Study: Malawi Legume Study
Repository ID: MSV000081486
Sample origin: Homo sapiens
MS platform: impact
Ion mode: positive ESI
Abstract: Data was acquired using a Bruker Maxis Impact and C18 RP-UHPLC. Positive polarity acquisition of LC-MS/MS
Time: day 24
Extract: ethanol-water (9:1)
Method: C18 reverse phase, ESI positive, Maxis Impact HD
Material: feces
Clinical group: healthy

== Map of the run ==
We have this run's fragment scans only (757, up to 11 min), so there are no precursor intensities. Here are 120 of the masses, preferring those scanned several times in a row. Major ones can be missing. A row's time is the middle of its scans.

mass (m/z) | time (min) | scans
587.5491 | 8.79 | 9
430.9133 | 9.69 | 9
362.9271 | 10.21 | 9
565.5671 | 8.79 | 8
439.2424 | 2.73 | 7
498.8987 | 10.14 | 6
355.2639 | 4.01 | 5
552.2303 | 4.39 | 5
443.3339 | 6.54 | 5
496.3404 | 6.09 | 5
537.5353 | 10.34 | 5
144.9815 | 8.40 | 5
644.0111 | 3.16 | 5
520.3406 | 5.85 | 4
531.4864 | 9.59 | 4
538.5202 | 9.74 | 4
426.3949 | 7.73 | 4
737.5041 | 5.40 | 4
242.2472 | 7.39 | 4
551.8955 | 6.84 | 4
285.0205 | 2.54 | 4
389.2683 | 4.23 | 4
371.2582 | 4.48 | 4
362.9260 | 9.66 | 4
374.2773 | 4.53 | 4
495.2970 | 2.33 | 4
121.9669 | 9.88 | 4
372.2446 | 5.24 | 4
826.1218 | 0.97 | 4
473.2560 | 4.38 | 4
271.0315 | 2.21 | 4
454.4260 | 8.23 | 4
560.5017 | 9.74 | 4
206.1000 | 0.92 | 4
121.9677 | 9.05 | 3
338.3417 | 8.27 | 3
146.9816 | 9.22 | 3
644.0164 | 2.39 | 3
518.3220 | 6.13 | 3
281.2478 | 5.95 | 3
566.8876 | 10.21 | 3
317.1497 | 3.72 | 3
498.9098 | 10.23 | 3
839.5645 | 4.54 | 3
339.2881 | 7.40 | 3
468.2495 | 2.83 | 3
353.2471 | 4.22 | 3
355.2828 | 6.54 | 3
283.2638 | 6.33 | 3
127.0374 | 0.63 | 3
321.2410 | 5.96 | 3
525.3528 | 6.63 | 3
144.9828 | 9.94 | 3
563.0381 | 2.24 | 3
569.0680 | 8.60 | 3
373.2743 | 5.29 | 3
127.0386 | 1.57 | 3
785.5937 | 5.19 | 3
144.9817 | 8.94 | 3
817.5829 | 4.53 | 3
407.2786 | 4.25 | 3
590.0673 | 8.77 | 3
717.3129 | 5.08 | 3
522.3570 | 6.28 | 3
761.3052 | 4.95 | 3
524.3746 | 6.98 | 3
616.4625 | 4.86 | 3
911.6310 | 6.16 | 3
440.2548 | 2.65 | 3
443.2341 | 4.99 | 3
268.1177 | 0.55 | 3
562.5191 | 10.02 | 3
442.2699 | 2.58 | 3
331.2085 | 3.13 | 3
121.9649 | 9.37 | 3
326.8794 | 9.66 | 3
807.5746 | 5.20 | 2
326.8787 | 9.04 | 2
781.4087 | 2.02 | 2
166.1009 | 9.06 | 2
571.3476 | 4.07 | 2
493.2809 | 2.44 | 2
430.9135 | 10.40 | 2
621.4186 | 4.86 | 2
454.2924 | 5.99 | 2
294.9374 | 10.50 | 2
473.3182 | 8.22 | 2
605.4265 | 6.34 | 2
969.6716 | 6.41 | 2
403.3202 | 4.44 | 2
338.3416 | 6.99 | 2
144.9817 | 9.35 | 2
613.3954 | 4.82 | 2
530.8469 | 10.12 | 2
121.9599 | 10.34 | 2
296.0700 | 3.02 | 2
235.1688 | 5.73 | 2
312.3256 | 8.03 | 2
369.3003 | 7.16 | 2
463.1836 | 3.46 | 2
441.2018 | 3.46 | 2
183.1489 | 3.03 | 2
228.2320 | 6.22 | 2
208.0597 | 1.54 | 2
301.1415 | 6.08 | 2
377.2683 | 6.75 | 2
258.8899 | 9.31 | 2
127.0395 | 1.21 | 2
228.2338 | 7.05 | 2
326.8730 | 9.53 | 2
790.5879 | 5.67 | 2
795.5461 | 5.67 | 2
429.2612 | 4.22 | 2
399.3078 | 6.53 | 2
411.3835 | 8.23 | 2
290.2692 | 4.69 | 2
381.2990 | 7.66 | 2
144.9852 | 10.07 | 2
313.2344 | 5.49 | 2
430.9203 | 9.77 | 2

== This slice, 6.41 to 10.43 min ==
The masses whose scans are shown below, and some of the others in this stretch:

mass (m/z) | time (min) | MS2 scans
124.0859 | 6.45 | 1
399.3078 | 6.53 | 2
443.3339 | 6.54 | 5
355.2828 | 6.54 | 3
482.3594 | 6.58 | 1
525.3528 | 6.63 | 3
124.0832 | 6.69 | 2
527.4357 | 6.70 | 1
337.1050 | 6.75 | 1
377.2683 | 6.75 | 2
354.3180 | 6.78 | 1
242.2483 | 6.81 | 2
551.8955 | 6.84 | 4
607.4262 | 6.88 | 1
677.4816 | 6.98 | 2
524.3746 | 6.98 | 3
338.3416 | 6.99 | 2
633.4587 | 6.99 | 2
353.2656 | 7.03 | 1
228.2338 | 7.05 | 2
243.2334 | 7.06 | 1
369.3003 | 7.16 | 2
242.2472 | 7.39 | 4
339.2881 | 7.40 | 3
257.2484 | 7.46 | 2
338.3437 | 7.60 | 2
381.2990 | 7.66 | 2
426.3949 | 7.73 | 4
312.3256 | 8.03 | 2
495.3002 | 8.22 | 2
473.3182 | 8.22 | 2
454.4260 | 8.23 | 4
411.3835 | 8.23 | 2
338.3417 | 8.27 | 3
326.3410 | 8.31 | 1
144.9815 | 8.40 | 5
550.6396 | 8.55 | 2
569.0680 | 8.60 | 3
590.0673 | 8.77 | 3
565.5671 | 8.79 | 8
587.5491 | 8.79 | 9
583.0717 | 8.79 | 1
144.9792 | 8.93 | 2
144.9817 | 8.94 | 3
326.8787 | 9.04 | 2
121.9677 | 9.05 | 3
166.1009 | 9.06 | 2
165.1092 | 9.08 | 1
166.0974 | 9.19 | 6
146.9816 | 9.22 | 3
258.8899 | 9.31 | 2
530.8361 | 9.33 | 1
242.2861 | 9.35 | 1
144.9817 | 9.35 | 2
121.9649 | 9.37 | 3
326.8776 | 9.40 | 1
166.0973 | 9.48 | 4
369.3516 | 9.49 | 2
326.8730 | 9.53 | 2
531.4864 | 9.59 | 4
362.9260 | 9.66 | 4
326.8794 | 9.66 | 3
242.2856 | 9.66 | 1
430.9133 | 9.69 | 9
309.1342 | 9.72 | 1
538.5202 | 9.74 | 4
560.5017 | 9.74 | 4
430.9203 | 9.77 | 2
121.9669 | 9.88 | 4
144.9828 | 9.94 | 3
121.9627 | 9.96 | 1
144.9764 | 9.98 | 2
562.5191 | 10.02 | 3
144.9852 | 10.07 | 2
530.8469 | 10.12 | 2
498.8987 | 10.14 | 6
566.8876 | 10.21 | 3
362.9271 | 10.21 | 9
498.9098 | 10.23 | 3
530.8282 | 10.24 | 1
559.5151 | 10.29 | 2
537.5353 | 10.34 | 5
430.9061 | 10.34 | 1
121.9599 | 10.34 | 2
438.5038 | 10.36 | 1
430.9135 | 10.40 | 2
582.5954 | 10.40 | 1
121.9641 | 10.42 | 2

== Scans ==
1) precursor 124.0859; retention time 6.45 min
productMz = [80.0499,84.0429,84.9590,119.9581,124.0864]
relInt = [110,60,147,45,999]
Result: Composition C6H10N3+; not identified further. This scan alone may not settle the call.

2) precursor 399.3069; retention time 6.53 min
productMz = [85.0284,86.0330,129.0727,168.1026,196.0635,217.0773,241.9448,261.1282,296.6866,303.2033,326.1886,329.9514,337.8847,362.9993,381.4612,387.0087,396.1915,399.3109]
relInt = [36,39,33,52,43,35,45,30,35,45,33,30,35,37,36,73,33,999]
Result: Best ion formula, uncertain: C21H44NaO5+. This ion alone may not settle the call.

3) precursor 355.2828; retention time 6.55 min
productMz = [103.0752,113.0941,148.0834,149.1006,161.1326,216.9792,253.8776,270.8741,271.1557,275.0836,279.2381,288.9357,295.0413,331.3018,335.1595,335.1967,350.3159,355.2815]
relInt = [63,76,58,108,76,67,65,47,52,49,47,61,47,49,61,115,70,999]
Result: Best ion formula, uncertain: C21H39O4+. This scan alone may not settle the call.

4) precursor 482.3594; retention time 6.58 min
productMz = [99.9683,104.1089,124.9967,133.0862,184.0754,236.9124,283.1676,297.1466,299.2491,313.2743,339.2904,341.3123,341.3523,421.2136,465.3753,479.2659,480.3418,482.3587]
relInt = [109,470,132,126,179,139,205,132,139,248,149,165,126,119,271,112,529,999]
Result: Composition C24H53NO6P+; not identified further. This scan alone may not settle the call.

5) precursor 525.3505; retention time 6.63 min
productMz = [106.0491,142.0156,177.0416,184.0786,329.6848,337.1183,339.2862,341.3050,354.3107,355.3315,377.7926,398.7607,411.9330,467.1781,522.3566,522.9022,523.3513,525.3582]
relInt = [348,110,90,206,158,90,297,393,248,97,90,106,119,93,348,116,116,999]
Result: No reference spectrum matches. No confident formula. Fragments with one fitting formula: 106.0491 C3H8NO3+.

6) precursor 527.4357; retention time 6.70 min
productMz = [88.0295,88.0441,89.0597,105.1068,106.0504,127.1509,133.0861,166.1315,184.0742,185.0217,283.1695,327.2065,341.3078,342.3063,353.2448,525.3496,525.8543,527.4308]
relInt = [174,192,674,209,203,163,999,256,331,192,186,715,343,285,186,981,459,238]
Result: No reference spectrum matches. No confident formula. Fragments with one fitting formula: 106.0504 C3H8NO3+, 89.0597 C4H9O2+.

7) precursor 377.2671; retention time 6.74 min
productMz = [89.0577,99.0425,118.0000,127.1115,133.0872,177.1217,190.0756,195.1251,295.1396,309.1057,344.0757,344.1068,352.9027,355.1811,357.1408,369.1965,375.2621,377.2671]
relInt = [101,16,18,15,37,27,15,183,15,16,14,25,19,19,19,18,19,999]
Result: Best ion formula, uncertain: C23H37O4+. This scan alone may not settle the call.

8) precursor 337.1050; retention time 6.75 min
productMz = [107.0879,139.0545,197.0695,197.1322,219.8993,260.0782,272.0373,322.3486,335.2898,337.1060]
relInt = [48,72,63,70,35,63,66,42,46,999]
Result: Composition C18H18NaO5+; not identified further. This ion alone may not settle the call.

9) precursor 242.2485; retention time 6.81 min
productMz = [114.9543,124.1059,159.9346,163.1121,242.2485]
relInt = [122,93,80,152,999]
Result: Best ion formula, uncertain: C15H32NO+. This scan alone may not settle the call.

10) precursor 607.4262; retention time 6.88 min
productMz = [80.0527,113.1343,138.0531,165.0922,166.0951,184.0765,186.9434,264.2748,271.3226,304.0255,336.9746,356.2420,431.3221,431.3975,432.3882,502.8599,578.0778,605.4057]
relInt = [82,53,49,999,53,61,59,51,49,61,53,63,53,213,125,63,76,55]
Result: Best ion formula, uncertain: C35H59O8+. This scan alone may not settle the call.
Peak assignments:
165.0922: C10H13O2+

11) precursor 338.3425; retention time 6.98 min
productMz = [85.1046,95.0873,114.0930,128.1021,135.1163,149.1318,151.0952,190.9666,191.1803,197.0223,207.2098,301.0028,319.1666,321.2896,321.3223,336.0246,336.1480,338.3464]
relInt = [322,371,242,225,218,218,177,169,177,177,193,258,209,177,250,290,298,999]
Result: Composition C22H44NO+; not identified further. This scan alone may not settle the call.

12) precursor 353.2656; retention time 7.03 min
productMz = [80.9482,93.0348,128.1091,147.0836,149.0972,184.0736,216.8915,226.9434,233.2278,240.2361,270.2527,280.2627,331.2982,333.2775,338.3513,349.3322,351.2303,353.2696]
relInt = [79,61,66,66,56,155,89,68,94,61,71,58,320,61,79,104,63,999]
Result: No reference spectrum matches. No confident formula. Fragments with one fitting formula: 149.0972 C10H13O+, 93.0348 C6H5O+.

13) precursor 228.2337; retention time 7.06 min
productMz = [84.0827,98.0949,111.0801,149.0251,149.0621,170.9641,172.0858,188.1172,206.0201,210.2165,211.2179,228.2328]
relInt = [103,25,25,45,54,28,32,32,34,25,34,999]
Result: Composition C14H30NO+; not identified further. This scan alone may not settle the call.

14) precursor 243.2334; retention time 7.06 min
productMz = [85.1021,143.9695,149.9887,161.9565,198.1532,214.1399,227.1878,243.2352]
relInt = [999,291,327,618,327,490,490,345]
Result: Best ion formula, uncertain: C15H31O2+. This scan alone may not settle the call.

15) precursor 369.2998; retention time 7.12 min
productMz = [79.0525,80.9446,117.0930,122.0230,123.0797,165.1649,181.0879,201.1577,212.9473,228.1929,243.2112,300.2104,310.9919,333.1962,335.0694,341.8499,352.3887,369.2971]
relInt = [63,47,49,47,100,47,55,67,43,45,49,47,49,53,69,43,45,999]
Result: Best ion formula, uncertain: C22H41O4+. This scan alone may not settle the call.

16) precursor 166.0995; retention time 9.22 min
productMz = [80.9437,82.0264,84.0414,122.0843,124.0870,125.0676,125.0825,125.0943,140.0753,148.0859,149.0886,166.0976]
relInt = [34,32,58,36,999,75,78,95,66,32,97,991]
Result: Ion C8H12N3O+, likely [M+H]+ of C8H11N3O; structure open.
Peak assignments:
124.0870: C6H10N3+ loss of C2H2O
166.0976: C8H12N3O+ (precursor)
Structure candidates for C8H11N3O [M+H]+, most likely first:
0.06 N-(2,4-diaminophenyl)acetamide, CC(=O)Nc1ccc(N)cc1N
0.05 CC(=O)Nc1ccc(C)c(N)n1 (in silico)
0.04 CC(=O)Nc1nc(N)ccc1C (in silico)
0.04 CC(=O)Nc1cc(C)cc(N)n1 (in silico)
0.81 other

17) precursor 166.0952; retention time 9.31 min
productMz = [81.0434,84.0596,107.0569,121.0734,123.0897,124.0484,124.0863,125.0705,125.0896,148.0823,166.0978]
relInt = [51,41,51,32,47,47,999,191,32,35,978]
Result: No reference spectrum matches. Tentative formulas, best first: C6H13N3NaO+ 0.13.

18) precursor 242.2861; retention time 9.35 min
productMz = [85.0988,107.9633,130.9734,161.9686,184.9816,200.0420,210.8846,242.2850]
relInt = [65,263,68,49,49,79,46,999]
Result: Best ion formula, uncertain: C16H36N+. This scan alone may not settle the call.

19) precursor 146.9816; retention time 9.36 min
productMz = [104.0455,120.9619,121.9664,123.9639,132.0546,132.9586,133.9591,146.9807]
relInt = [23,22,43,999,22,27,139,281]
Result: Likely inorganic or metal-containing ion.

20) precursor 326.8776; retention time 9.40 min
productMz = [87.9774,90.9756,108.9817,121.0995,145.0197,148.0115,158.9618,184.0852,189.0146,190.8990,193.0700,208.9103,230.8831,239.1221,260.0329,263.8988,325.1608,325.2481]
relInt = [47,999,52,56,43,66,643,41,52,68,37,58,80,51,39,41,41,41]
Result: Likely inorganic or metal-containing ion.

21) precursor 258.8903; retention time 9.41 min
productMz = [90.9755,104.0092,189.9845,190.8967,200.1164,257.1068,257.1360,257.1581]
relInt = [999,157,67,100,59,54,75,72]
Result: Best ion formula, uncertain: C4HClKN4OS2+. This scan alone may not settle the call. Much of the strong signal is not assigned to this ion.

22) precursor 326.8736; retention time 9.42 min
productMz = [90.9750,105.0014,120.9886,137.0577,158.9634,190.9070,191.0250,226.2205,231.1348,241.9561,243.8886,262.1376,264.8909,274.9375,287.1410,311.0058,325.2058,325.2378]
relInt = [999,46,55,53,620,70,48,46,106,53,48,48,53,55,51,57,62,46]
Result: Likely inorganic or metal-containing ion.

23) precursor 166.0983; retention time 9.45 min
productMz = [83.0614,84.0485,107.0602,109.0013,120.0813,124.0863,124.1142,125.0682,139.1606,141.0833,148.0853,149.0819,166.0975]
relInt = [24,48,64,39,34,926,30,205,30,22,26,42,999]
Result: Ion C8H12N3O+, likely [M+H]+ of C8H11N3O; structure open. This scan alone may not settle the call.
Peak assignments:
107.0602: C6H7N2+ loss of C2H5NO
124.0863: C6H10N3+ loss of C2H2O
166.0975: C8H12N3O+ (precursor)

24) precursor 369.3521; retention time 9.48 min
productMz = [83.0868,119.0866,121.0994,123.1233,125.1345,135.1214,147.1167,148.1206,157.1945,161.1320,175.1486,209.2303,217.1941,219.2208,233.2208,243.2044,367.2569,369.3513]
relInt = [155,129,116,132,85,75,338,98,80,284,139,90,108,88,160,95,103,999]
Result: Composition C27H45+; not identified further.

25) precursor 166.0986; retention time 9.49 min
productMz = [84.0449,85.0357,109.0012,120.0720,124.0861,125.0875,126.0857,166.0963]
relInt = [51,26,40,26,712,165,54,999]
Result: Ion C8H12N3O+, likely [M+H]+ of C8H11N3O; structure open. Likely class: Organonitrogen compounds. This scan alone may not settle the call.
Peak assignments:
84.0449: C4H6NO+ loss of C4H6N2
124.0861: C6H10N3+ loss of C2H2O
166.0963: C8H12N3O+ (precursor)

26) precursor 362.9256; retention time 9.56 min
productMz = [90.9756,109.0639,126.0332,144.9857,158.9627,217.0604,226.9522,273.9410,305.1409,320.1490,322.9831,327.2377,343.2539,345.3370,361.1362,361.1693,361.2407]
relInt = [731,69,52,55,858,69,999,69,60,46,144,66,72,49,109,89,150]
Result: Likely salt cluster ion.

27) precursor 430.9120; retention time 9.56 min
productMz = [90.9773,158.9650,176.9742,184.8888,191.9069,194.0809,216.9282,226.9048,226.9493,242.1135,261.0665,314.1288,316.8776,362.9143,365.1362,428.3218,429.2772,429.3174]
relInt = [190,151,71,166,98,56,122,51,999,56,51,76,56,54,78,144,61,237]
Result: Likely salt cluster ion. This scan alone may not settle the call.

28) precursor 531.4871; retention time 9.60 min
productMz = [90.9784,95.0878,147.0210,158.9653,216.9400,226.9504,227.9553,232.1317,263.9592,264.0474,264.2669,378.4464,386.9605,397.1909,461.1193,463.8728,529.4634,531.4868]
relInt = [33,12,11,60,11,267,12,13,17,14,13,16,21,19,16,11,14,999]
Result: Composition C32H64N2NaO2+; not identified further. This ion alone may not settle the call.

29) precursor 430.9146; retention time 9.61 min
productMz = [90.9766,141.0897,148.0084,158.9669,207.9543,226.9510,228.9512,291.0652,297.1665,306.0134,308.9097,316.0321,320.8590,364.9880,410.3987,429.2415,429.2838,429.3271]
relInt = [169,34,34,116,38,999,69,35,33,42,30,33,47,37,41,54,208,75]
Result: Likely salt cluster ion. This scan alone may not settle the call.

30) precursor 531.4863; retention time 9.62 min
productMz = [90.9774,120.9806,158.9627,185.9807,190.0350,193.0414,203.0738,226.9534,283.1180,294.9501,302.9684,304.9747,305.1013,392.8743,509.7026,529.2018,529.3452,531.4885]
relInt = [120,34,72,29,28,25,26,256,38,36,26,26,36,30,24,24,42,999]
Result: Composition C32H64N2NaO2+; not identified further. This ion alone may not settle the call.

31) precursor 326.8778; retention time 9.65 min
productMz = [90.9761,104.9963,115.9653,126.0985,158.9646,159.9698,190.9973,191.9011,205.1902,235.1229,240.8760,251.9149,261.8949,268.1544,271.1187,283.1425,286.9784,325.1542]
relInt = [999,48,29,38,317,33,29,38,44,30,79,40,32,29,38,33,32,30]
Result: Reads as salt cluster ion (C2H4O4Cl2F3Na3K+).

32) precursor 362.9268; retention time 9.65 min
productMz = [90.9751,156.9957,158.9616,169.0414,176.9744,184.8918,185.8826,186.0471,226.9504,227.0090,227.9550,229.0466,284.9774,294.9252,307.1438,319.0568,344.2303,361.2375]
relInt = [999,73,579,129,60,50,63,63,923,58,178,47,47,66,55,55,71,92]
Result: Likely salt cluster ion.

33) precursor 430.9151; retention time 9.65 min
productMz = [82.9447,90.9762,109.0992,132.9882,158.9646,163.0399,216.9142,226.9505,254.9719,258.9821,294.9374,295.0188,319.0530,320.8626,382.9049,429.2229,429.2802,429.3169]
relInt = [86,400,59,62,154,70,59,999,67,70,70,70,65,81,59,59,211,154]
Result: Likely salt cluster ion. This scan alone may not settle the call.

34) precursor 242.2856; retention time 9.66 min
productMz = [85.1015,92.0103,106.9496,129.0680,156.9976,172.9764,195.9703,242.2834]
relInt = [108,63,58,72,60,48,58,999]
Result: Best ion formula, uncertain: C16H36N+.

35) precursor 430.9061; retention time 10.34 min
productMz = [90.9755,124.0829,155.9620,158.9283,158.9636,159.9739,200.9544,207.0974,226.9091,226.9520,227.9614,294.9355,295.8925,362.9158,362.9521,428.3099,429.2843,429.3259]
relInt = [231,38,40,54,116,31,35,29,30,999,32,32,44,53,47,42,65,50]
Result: Likely inorganic or metal-containing ion.

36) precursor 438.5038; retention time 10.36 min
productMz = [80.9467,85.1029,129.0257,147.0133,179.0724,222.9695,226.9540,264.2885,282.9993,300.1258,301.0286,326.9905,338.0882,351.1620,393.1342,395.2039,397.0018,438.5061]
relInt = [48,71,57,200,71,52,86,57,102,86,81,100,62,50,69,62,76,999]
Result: Best ion formula, uncertain: C30H64N+.

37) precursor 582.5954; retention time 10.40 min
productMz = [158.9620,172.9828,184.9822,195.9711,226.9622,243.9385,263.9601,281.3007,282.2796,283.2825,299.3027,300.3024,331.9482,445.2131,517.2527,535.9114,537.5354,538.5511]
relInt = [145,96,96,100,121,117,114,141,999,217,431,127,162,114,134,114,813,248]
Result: Best ion formula, uncertain: C36H76N3O2+. This scan alone may not settle the call.

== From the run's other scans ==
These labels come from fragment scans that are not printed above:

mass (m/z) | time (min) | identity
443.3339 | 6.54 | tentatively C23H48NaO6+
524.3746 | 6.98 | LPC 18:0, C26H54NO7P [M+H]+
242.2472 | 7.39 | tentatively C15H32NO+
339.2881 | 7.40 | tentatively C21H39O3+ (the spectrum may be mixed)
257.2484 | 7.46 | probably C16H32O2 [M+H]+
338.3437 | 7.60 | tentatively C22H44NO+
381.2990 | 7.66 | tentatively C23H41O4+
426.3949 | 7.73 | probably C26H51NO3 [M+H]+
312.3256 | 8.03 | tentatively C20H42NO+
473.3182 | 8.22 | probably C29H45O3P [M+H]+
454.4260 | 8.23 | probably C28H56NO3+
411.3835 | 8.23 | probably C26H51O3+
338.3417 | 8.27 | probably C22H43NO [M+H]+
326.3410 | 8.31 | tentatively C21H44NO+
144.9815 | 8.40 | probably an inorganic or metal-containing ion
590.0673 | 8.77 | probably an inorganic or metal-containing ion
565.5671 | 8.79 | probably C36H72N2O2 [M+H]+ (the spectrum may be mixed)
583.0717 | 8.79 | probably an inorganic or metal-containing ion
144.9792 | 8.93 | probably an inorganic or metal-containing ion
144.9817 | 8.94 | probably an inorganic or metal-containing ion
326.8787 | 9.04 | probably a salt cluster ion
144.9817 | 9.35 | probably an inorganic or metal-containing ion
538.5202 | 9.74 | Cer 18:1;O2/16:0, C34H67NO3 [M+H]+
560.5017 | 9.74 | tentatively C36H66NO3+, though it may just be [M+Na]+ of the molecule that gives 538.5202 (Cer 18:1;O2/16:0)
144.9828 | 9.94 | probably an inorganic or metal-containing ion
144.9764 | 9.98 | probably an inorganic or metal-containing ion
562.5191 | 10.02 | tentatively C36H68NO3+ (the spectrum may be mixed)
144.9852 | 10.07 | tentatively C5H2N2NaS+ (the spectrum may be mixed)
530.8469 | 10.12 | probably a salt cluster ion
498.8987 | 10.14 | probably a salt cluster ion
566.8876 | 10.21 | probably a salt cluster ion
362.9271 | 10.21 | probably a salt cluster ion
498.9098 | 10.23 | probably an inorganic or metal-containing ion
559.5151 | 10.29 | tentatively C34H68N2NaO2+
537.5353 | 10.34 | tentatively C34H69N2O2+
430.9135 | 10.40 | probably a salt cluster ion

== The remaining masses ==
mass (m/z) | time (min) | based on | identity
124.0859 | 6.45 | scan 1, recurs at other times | probably C6H10N3+ (perhaps background, or a peak's tail)
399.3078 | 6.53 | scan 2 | tentatively C21H44NaO5+
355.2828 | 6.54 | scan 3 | tentatively C21H39O4+
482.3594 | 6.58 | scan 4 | probably C24H53NO6P+
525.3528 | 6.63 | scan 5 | unknown
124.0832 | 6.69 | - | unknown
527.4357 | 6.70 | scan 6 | unknown
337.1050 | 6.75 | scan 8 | probably C18H18NaO5+
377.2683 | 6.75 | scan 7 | tentatively C23H37O4+
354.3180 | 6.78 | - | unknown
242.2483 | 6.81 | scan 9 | tentatively C15H32NO+
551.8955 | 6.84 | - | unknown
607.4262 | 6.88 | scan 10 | tentatively C35H59O8+
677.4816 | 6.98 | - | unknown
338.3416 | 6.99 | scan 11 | probably C22H44NO+
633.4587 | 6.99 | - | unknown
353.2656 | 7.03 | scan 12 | unknown
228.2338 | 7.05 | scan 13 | probably C14H30NO+
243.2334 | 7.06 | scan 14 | tentatively C15H31O2+
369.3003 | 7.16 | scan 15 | tentatively C22H41O4+
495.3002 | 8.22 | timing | probably [M+Na]+ of the molecule that gives 473.3182 (C29H45O3P)
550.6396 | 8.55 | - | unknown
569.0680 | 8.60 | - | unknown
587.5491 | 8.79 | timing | probably [M+Na]+ of the molecule that gives 565.5671 (C36H72N2O2)
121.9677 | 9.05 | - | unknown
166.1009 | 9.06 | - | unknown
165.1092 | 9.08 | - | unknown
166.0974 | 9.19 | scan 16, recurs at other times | probably C8H11N3O [M+H]+ (perhaps background, or a peak's tail)
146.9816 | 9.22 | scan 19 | probably an inorganic or metal-containing ion
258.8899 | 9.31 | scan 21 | tentatively C4HClKN4OS2+ (the spectrum may be mixed)
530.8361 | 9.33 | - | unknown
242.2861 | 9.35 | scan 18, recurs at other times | tentatively C16H36N+ (perhaps background, or a peak's tail)
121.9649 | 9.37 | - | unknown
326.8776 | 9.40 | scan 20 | probably an inorganic or metal-containing ion
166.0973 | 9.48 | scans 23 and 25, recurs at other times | probably C8H11N3O [M+H]+ (perhaps background, or a peak's tail)
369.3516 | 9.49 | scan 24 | probably C27H45+
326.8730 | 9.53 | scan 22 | probably an inorganic or metal-containing ion
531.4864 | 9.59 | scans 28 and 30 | probably C32H64N2NaO2+
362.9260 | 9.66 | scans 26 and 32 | probably a salt cluster ion
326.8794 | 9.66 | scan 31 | probably a salt cluster ion
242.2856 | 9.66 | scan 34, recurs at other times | tentatively C16H36N+ (perhaps background, or a peak's tail)
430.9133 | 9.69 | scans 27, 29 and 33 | probably a salt cluster ion
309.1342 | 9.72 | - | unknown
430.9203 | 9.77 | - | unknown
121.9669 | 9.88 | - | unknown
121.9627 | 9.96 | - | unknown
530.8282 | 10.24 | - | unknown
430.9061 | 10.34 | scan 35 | probably an inorganic or metal-containing ion
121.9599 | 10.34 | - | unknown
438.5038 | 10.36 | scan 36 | tentatively C30H64N+
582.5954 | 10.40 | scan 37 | tentatively C36H76N3O2+
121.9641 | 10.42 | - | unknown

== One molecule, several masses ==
- At 8.22 min, 2 masses probably come from one molecule, C29H45O3P: 473.3182 [M+H]+ and 495.3002 [M+Na]+.
- At 8.79 min, 2 masses probably come from one molecule, C36H72N2O2: 565.5671 [M+H]+ and 587.5491 [M+Na]+.